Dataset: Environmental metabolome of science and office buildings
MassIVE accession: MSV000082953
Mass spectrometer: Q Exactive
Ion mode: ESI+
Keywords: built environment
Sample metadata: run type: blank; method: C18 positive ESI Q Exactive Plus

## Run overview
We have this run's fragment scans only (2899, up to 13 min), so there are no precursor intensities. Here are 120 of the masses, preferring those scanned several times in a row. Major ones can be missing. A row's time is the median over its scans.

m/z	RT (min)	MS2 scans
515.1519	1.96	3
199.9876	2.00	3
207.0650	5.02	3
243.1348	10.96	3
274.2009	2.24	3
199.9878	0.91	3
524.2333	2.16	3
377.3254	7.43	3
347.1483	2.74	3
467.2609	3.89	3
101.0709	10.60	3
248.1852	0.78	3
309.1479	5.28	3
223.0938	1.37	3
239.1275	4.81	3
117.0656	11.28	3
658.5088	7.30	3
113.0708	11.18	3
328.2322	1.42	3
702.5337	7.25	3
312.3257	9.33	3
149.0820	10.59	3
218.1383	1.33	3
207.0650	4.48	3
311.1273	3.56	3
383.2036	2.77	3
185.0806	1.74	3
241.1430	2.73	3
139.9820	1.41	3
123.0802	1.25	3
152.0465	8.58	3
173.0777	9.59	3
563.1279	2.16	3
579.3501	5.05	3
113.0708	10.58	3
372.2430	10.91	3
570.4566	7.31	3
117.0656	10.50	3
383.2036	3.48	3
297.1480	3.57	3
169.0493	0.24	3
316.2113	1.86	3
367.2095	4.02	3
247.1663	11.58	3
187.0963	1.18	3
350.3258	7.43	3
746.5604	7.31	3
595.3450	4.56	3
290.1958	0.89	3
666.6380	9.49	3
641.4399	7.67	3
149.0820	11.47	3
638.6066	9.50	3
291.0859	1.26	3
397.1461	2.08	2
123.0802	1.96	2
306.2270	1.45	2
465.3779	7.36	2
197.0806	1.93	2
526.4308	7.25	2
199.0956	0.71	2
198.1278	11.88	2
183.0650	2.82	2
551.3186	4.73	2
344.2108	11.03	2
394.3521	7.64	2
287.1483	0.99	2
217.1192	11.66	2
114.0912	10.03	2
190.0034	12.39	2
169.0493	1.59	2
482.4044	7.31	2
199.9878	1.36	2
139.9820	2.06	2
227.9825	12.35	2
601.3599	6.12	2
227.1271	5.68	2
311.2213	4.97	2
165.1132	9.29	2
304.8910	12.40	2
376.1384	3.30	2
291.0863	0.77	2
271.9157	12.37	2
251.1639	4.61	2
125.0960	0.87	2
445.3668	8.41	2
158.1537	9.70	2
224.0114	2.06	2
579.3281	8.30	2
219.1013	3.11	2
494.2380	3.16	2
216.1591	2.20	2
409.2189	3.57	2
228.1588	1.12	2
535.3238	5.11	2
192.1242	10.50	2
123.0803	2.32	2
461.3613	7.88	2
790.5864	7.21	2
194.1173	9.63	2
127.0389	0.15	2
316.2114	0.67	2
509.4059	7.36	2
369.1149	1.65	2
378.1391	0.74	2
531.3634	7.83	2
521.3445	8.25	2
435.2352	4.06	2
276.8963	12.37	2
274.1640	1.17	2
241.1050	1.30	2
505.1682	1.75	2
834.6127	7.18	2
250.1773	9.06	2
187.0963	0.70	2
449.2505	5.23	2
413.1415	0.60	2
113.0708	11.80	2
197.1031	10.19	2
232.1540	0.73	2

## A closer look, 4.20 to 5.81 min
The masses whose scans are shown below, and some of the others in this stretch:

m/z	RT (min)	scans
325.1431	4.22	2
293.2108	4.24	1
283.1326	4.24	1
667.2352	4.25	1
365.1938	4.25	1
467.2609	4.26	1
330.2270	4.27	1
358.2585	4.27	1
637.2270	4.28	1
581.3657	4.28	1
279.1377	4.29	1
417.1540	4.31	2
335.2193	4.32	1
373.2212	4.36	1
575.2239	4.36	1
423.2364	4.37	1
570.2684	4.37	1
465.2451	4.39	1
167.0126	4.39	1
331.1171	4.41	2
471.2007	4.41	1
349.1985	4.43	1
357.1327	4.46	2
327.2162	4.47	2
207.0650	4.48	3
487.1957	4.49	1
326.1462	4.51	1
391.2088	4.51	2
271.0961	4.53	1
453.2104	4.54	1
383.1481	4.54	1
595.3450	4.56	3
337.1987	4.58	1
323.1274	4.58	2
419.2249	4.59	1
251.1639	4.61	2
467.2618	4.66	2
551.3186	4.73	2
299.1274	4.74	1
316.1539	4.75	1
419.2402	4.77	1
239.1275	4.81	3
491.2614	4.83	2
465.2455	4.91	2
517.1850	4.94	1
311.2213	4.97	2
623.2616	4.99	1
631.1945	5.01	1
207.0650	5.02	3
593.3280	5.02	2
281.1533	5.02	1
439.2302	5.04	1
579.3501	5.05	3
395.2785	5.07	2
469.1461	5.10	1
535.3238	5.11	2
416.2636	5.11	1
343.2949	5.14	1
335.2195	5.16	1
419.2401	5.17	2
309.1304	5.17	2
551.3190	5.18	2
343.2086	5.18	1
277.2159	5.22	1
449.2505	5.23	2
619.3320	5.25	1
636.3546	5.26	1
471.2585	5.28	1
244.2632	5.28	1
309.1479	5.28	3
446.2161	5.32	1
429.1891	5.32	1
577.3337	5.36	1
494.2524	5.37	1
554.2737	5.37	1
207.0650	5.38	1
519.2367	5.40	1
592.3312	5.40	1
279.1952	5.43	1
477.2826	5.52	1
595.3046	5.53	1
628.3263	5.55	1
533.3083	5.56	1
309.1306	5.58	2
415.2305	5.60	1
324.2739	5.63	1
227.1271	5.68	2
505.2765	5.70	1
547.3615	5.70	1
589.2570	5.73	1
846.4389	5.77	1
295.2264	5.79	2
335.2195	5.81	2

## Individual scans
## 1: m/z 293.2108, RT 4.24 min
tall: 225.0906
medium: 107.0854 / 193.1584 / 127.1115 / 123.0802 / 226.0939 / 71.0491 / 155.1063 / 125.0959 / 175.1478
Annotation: C18H29O3+; most likely C18H28O3 as [M+H]+. No structure assigned.

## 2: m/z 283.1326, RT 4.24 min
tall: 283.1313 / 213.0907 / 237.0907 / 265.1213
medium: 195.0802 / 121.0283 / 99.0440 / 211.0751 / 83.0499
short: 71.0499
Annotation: Ion formula C18H19O3+; adduct and structure open. (p = 0.99).
Peak formulas, by exact mass:
- 283.1313: C18H19O3+ (precursor)
- 265.1213: C18H17O2+
- 237.0907: C16H13O2+
- 213.0907: C14H13O2+
- 211.0751: C14H11O2+
- 195.0802: C14H11O+
- 121.0283: C7H5O2+
- 99.0440: C5H7O2+
- 83.0499: C5H7O+
- 71.0499: C4H7O+

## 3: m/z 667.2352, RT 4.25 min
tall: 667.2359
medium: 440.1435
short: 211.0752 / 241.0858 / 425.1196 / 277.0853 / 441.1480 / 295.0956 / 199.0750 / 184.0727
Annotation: Tentatively COc1cc(C(O)C(CO)Oc2c(OC)cc(C3OCC4C(c5cc(OC)c(O)c(OC)c5)OCC34)cc2OC)cc(OC)c1O or a related isomer (C33H40O13, [M+Na]+). (p = 0.51). Likely class: Furanoid lignans. A better scan would help confirm this.
Structure candidates for C33H40O13 [M+Na]+, most likely first:
- COc1cc(C(O)C(CO)Oc2c(OC)cc(C3OCC4C(c5cc(OC)c(O)c(OC)c5)OCC34)cc2OC)cc(OC)c1O (0.29)
- COc1cc(C2OCC3C(c4cc(OC)c(OC(CO)C(O)c5ccc(OC)c(O)c5OC)c(OC)c4)OCC23)cc(OC)c1O (0.19)
- other (0.52)
Peak formulas, by exact mass:
- 667.2359: C33H40NaO13+ (precursor)
- 440.1435: C22H25NaO8+•
- 425.1196: C21H22NaO8+
- 295.0956: C18H15O4+
- 277.0853: C18H13O3+
- 241.0858: C15H13O3+
- 211.0752: C14H11O2+
- 199.0750: C13H11O2+

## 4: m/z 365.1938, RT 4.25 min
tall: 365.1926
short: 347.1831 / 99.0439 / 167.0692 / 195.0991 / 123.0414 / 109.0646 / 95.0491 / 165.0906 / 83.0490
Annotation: Best ion formula, uncertain: C18H30NaO6+. A better scan would help confirm this. (p = 0.76).
Peak formulas, by exact mass:
- 365.1926: C18H30NaO6+ (precursor)
- 347.1831: C18H28NaO5+
- 195.0991: C9H16NaO3+
- 167.0692: C9H11O3+
- 165.0906: C10H13O2+
- 123.0414: C5H8NaO2+
- 109.0646: C7H9O+
- 99.0439: C5H7O2+
- 95.0491: C6H7O+
- 83.0490: C5H7O+

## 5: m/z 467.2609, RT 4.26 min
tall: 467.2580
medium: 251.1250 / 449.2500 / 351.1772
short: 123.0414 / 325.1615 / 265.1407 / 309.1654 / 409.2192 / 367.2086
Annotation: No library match. Formula candidates: C23H40NaO8+ 0.40. Precursor loses H2O to 449.2500.

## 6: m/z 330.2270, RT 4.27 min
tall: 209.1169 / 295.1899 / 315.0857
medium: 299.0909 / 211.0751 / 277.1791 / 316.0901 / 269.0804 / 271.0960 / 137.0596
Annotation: C17H32NO5+; most likely C17H28O5 as [M+NH4]+. No structure assigned. Much of the strong signal is not assigned to this ion.

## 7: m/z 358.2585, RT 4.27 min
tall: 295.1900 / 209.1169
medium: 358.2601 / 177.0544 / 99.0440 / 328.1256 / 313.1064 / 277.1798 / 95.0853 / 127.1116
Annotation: C19H36NO5+; most likely C19H32O5 as [M+NH4]+. No structure assigned. A better scan would help confirm this. (p = 0.88).
Peak formulas, by exact mass:
- 358.2601: C19H36NO5+ (precursor)
- 295.1900: C17H27O4+
- 277.1798: C17H25O3+
- 177.0544: C10H9O3+
- 127.1116: C8H15O+
- 99.0440: C5H7O2+
- 95.0853: C7H11+

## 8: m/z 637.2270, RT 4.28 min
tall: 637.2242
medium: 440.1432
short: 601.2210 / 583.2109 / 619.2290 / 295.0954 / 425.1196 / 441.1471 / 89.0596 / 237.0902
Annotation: Best ion formula, uncertain: C32H38NaO12+. A better scan would help confirm this. (p = 0.66).
Structure candidates for C32H38O12 [M+Na]+, most likely first:
- buddlenol C, COc1cc(C(O)C(CO)Oc2c(OC)cc(C3OCC4C(c5cc(OC)c(O)c(OC)c5)OCC34)cc2OC)ccc1O (0.21)
- COc1ccc(C(O)C(CO)Oc2c(OC)cc(C3OCC4C(c5cc(OC)c(O)c(OC)c5)OCC34)cc2OC)cc1O (0.04)
- COc1cc(C2OCC3C(c4cc(OC)c(OC(CO)C(O)c5cccc(O)c5OC)c(OC)c4)OCC23)cc(OC)c1O (0.04)
- COc1cc(C(O)C(OC)Oc2c(OC)cc(C3OCC4C(c5cc(OC)c(O)c(OC)c5)OCC34)cc2OC)ccc1O (0.04)
- other (0.67)
Peak formulas, by exact mass:
- 637.2242: C32H38NaO12+ (precursor)
- 440.1432: C22H25NaO8+•
- 425.1196: C21H22NaO8+
- 295.0954: C18H15O4+
- 237.0902: C16H13O2+
- 89.0596: C4H9O2+

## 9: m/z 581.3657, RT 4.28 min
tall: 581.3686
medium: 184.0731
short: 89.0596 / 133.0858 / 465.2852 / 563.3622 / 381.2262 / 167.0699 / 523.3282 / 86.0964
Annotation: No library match. Formula: undetermined. Fragments with one fitting formula: 133.0858 C6H13O3+, 89.0596 C4H9O2+, 86.0964 C5H12N+. Possible markers: 89.0596 (polyethylene glycol unit).

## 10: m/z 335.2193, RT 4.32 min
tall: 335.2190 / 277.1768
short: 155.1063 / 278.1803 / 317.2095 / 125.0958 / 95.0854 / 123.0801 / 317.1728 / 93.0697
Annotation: Best ion formula, uncertain: C18H32NaO4+. This spectrum alone may not be enough to confirm it. (p = 0.69).
Peak formulas, by exact mass:
- 335.2190: C18H32NaO4+ (precursor)
- 277.1768: C15H26NaO3+
- 155.1063: C9H15O2+
- 125.0958: C8H13O+
- 123.0801: C8H11O+
- 95.0854: C7H11+

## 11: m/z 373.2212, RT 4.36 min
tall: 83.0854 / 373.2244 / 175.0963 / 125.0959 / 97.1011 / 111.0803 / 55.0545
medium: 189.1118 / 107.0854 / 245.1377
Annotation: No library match. Formula candidates: C19H33O7+ 0.79. If right, neutral C19H32O7, [M+H]+. If C19H33O7+: fragments: 245.1377 C12H21O5+, 189.1118 C9H17O4+, 175.0963 C8H15O4+, 125.0959 C8H13O+, 111.0803 C7H11O+, 107.0854 C8H11+, 97.1011 C7H13+, 83.0854 C6H11+, 55.0545 C4H7+.

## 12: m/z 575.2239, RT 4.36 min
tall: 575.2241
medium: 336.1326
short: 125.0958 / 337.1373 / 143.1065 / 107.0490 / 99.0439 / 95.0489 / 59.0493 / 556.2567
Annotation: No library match. Formula candidates: C31H36NaO9+ 0.25. Fragments with one fitting formula: 143.1065 C8H15O2+, 125.0958 C8H13O+, 107.0490 C7H7O+, 99.0439 C5H7O2+, 95.0489 C6H7O+, 59.0493 C3H7O+.

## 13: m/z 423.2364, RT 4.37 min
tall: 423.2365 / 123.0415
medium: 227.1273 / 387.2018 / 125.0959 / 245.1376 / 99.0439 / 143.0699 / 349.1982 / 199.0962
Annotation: C21H36NaO7+; most likely C21H36O7 as [M+Na]+. No structure assigned. (p = 0.73).
Peak formulas, by exact mass:
- 423.2365: C21H36NaO7+ (precursor)
- 349.1982: C18H30NaO5+
- 245.1376: C12H21O5+
- 227.1273: C12H19O4+
- 199.0962: C10H15O4+
- 143.0699: C7H11O3+
- 125.0959: C8H13O+
- 123.0415: C5H8NaO2+
- 99.0439: C5H7O2+

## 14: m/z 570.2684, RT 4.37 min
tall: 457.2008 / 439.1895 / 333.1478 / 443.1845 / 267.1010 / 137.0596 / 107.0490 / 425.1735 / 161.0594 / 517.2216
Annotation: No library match. Formula candidates: C31H40NO9+ 0.74. If C31H40NO9+: assigned product ions: 517.2216 C31H33O7+, 457.2008 C29H29O5+, 443.1845 C28H27O5+, 439.1895 C29H27O4+, 425.1735 C28H25O4+, 333.1478 C22H21O3+, 267.1010 C17H15O3+, 161.0594 C10H9O2+, 137.0596 C8H9O2+, 107.0490 C7H7O+.

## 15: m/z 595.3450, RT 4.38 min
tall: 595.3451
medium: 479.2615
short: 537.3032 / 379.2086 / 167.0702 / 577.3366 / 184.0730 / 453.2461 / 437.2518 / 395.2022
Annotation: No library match. Formula candidates: C31H48N4NaO6+ 0.10. Fragments with one fitting formula: 167.0702 C9H11O3+.

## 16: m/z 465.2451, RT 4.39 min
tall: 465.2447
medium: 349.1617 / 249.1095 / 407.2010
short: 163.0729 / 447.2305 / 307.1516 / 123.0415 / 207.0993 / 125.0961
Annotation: C23H38NaO8+; most likely C23H38O8 as [M+Na]+. No structure assigned. (p = 0.77).
Peak formulas, by exact mass:
- 465.2447: C23H38NaO8+ (precursor)
- 349.1617: C17H26NaO6+
- 307.1516: C15H24NaO5+
- 249.1095: C12H18NaO4+
- 207.0993: C10H16NaO3+
- 163.0729: C8H12NaO2+
- 125.0961: C8H13O+
- 123.0415: C5H8NaO2+

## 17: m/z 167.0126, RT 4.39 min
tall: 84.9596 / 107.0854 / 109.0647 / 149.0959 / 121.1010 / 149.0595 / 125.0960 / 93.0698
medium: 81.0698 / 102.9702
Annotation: Likely inorganic or metal-containing ion. A better scan would help confirm this. (p = 0.78)

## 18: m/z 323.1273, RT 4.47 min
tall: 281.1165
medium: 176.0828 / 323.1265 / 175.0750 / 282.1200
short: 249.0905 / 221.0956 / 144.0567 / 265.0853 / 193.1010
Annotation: Ion formula C20H19O4+; adduct and structure open. (p = 1.00).
Structure candidates for C20H20O5 [M+H-H2O]+, most likely first:
- COc1cc2cc(c1OC)Oc1ccc(cc1)CCC(=O)OCC=C2 (in silico) (0.05)
- COc1cc2cc(c1O)Oc1ccc(cc1)CCC(O)=CC(=O)CC2 (0.04)
- COc1c(O)cc2cc1Oc1ccc(cc1)CCC(=O)CC(O)C=C2 (in silico) (0.03)
- other (0.88)
Peak formulas, by exact mass:
- 323.1265: C20H19O4+ (precursor)
- 281.1165: C18H17O3+
- 249.0905: C17H13O2+
- 221.0956: C16H13O+
- 176.0828: C11H12O2+•
- 175.0750: C11H11O2+

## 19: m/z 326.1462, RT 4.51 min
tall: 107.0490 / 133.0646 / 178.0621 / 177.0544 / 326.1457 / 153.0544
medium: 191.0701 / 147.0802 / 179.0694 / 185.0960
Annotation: Best ion formula, uncertain: C20H21O4+. The selected precursor is its M+1 isotope peak. (p = 0.65)

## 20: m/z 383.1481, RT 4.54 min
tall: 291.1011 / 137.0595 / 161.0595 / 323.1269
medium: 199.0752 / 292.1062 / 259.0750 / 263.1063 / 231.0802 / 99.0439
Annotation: Ion formula C22H23O6+; adduct and structure open. (p = 1.00).
Peak formulas, by exact mass:
- 323.1269: C20H19O4+
- 291.1011: C19H15O3+
- 263.1063: C18H15O2+
- 231.0802: C17H11O+
- 199.0752: C13H11O2+
- 161.0595: C10H9O2+
- 137.0595: C8H9O2+
- 99.0439: C5H7O2+

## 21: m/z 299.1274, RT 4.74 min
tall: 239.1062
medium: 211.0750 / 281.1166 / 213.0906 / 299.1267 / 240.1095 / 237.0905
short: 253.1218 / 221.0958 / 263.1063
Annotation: Ion formula C18H19O4+; adduct and structure open. (p = 1.00).
Peak formulas, by exact mass:
- 299.1267: C18H19O4+ (precursor)
- 281.1166: C18H17O3+
- 253.1218: C17H17O2+
- 239.1062: C16H15O2+
- 237.0905: C16H13O2+
- 221.0958: C16H13O+
- 213.0906: C14H13O2+
- 211.0750: C14H11O2+

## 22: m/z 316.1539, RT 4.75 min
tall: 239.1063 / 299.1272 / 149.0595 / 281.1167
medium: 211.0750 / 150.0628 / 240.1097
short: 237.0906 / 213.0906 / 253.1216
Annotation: C18H22NO4+; most likely C18H18O4 as [M+NH4]+. No structure assigned. (p = 0.93).
Structure candidates for C18H18O4 [M+NH4]+, most likely first:
- O=C1CCc2ccc(O)c(c2)-c2cc(ccc2O)CCCO1 (0.35)
- other (0.65)
Peak formulas, by exact mass:
- 299.1272: C18H19O4+
- 281.1167: C18H17O3+
- 253.1216: C17H17O2+
- 239.1063: C16H15O2+
- 237.0906: C16H13O2+
- 213.0906: C14H13O2+
- 211.0750: C14H11O2+
- 149.0595: C9H9O2+

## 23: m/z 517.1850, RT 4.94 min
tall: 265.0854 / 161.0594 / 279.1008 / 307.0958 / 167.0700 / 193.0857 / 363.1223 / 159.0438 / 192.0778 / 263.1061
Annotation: Ion formula C30H29O8+; adduct and structure open. (p = 0.96).
Peak formulas, by exact mass:
- 363.1223: C22H19O5+
- 307.0958: C19H15O4+
- 279.1008: C18H15O3+
- 265.0854: C17H13O3+
- 263.1061: C18H15O2+
- 193.0857: C11H13O3+
- 192.0778: C11H12O3+•
- 167.0700: C9H11O3+
- 161.0594: C10H9O2+
- 159.0438: C10H7O2+

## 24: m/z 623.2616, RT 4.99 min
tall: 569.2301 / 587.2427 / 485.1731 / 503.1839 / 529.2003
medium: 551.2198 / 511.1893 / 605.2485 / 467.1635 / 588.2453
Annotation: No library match. Formula: undetermined. Precursor loses 3 H2O to 569.2301.

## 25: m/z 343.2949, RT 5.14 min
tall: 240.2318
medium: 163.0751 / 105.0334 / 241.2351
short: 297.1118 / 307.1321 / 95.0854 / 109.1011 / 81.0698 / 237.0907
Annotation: Ion formula C19H39N2O3+; adduct and structure open. (p = 1.00). Likely class: Carboxylic acids and derivatives.
Peak formulas, by exact mass:
- 240.2318: C15H30NO+
- 163.0751: C10H11O2+
- 105.0334: C7H5O+

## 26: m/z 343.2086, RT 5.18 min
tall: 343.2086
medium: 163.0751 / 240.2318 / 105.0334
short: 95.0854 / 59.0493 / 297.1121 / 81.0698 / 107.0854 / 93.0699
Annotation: Ion formula C16H32NaO6+; adduct and structure open. This ion alone may not settle the call. (p = 0.91).
Peak formulas, by exact mass:
- 343.2086: C16H32NaO6+ (precursor)
- 163.0751: C10H11O2+
- 107.0854: C8H11+
- 105.0334: C7H5O+
- 95.0854: C7H11+
- 93.0699: C7H9+
- 81.0698: C6H9+
- 59.0493: C3H7O+

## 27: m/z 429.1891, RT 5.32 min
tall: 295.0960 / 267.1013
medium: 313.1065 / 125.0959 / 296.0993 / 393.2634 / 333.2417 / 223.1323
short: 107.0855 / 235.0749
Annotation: Best ion formula, uncertain: C24H29O7+. A better scan would help confirm this. (p = 0.74).
Peak formulas, by exact mass:
- 313.1065: C18H17O5+
- 295.0960: C18H15O4+
- 267.1013: C17H15O3+
- 235.0749: C16H11O2+
- 223.1323: C13H19O3+
- 125.0959: C8H13O+
- 107.0855: C8H11+

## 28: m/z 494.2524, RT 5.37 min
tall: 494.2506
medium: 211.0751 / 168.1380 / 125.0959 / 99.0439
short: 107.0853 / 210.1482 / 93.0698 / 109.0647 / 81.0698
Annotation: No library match. Formula candidates: C29H36NO6+ 0.71. If C29H36NO6+: assigned ions: 211.0751 C14H11O2+, 210.1482 C12H20NO2+, 168.1380 C10H18NO+, 125.0959 C8H13O+, 109.0647 C7H9O+, 107.0853 C8H11+, 99.0439 C5H7O2+, 93.0698 C7H9+, 81.0698 C6H9+.

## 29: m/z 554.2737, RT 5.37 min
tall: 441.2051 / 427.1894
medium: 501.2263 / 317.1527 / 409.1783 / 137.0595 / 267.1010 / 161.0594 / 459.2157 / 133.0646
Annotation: C31H40NO8+; most likely C31H36O8 as [M+NH4]+. No structure assigned. (p = 0.93).
Peak formulas, by exact mass:
- 501.2263: C31H33O6+
- 459.2157: C29H31O5+
- 441.2051: C29H29O4+
- 427.1894: C28H27O4+
- 409.1783: C28H25O3+
- 317.1527: C22H21O2+
- 267.1010: C17H15O3+
- 161.0594: C10H9O2+
- 137.0595: C8H9O2+
- 133.0646: C9H9O+

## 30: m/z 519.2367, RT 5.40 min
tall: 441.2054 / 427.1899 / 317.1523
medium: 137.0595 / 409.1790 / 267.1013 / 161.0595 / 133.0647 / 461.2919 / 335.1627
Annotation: Appears at about the same time as scan 29, and the two masses fit one molecule, C31H36O8, as [M+NH4]+ there and [M+H-H2O]+ here. The ion is then C31H35O7+.
Peak formulas, by exact mass:
- 441.2054: C29H29O4+
- 427.1899: C28H27O4+
- 409.1790: C28H25O3+
- 335.1627: C22H23O3+
- 317.1523: C22H21O2+
- 267.1013: C17H15O3+
- 161.0595: C10H9O2+
- 137.0595: C8H9O2+
- 133.0647: C9H9O+

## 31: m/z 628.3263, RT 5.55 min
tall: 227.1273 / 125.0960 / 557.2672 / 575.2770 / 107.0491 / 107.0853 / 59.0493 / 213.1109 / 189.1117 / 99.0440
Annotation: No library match. Formula candidates: C38H46NO7+ 0.65. If C38H46NO7+: fragments: 575.2770 C38H39O5+, 557.2672 C38H37O4+, 227.1273 C12H19O4+, 213.1109 C11H17O4+, 189.1117 C9H17O4+, 125.0960 C8H13O+, 107.0853 C8H11+, 107.0491 C7H7O+, 99.0440 C5H7O2+, 59.0493 C3H7O+.

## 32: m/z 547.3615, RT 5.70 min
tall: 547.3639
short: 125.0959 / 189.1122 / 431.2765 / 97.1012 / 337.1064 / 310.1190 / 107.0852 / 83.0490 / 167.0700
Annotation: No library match. Formula: undetermined. Fragments with one fitting formula: 167.0700 C9H11O3+, 125.0959 C8H13O+, 107.0852 C8H11+, 97.1012 C7H13+, 83.0490 C5H7O+.

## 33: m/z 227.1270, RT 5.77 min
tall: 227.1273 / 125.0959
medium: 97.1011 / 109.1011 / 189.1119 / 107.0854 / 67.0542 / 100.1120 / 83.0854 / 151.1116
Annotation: C12H19O4+; most likely C12H18O4 as [M+H]+. No structure assigned. (p = 0.74).
Peak formulas, by exact mass:
- 227.1273: C12H19O4+ (precursor)
- 189.1119: C9H17O4+
- 151.1116: C10H15O+
- 125.0959: C8H13O+
- 109.1011: C8H13+
- 107.0854: C8H11+
- 97.1011: C7H13+
- 83.0854: C6H11+
- 67.0542: C5H7+

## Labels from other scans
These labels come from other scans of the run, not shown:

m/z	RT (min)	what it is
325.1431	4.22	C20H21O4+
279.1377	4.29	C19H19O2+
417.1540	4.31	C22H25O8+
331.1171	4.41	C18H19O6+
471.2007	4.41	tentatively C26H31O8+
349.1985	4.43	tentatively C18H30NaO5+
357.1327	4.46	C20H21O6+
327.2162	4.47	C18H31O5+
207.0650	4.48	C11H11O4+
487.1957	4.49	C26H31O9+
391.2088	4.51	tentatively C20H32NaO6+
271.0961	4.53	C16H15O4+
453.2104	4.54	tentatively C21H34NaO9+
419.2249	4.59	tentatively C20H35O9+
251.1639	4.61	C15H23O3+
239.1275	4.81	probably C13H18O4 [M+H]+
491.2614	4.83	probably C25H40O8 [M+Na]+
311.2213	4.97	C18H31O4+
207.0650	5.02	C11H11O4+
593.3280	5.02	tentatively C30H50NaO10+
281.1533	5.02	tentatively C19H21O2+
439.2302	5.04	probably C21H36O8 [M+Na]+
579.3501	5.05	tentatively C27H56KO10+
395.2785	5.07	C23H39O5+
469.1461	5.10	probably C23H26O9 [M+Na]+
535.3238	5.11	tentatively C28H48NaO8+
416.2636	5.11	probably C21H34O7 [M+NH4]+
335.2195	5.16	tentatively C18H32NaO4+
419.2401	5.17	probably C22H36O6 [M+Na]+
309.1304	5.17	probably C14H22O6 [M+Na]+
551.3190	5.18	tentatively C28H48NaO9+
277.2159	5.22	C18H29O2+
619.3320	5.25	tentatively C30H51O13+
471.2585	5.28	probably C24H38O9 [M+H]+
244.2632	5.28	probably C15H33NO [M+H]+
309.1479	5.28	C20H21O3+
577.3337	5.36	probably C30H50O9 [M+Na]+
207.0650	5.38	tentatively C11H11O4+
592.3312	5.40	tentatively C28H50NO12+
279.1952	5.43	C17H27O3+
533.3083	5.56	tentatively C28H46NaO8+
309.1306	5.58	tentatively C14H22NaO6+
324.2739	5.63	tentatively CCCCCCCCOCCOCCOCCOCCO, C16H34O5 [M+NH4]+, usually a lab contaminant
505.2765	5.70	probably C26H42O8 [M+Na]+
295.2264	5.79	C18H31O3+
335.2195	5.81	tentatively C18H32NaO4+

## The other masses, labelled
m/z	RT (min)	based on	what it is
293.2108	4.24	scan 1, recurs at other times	probably C18H28O3 [M+H]+ (perhaps background, or a peak's tail)
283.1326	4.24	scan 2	C18H19O3+
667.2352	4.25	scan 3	tentatively COc1cc(C(O)C(CO)Oc2c(OC)cc(C3OCC4C(c5cc(OC)c(O)c(OC)c5)OCC34)cc2OC)cc(OC)c1O or an isomer, C33H40O13 [M+Na]+
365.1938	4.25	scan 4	tentatively C18H30NaO6+
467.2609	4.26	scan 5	no label
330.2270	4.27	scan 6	probably C17H28O5 [M+NH4]+ (the spectrum may be mixed)
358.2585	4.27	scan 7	probably C19H32O5 [M+NH4]+
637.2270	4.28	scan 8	tentatively C32H38NaO12+
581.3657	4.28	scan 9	no label
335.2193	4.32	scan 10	tentatively C18H32NaO4+
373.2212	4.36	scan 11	no label
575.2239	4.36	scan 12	no label
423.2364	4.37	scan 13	probably C21H36O7 [M+Na]+
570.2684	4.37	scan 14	no label
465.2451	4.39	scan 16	probably C23H38O8 [M+Na]+
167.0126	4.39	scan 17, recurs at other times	probably an inorganic or metal-containing ion (perhaps background, or a peak's tail)
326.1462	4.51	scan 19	perhaps an isotope peak of C20H21O4+
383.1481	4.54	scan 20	C22H23O6+
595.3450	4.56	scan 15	no label
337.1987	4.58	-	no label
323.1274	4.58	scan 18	C20H19O4+
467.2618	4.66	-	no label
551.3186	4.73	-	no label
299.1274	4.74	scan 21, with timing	probably [M+H]+ of the molecule that gives 316.1539 (C18H18O4)
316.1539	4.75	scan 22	probably C18H18O4 [M+NH4]+
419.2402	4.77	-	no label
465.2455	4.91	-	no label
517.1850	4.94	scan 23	C30H29O8+
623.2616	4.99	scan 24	no label
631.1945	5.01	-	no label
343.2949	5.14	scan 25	C19H39N2O3+
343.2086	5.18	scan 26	probably C16H32NaO6+
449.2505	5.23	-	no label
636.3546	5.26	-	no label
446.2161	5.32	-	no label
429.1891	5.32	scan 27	tentatively C24H29O7+
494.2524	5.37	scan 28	no label
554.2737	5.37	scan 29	probably C31H36O8 [M+NH4]+
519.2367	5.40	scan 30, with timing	probably [M+H-H2O]+ of the molecule that gives 554.2737 (C31H36O8)
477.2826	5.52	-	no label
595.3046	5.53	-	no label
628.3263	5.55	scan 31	no label
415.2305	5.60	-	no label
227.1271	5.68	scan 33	probably C12H18O4 [M+H]+
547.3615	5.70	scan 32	no label
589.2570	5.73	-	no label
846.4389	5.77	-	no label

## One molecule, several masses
- At 4.75 min, 2 masses probably come from one molecule, C18H18O4: 316.1539 [M+NH4]+ and 299.1274 [M+H]+.
- At 5.37 min, 2 masses probably come from one molecule, C31H36O8: 554.2737 [M+NH4]+ and 519.2367 [M+H-H2O]+.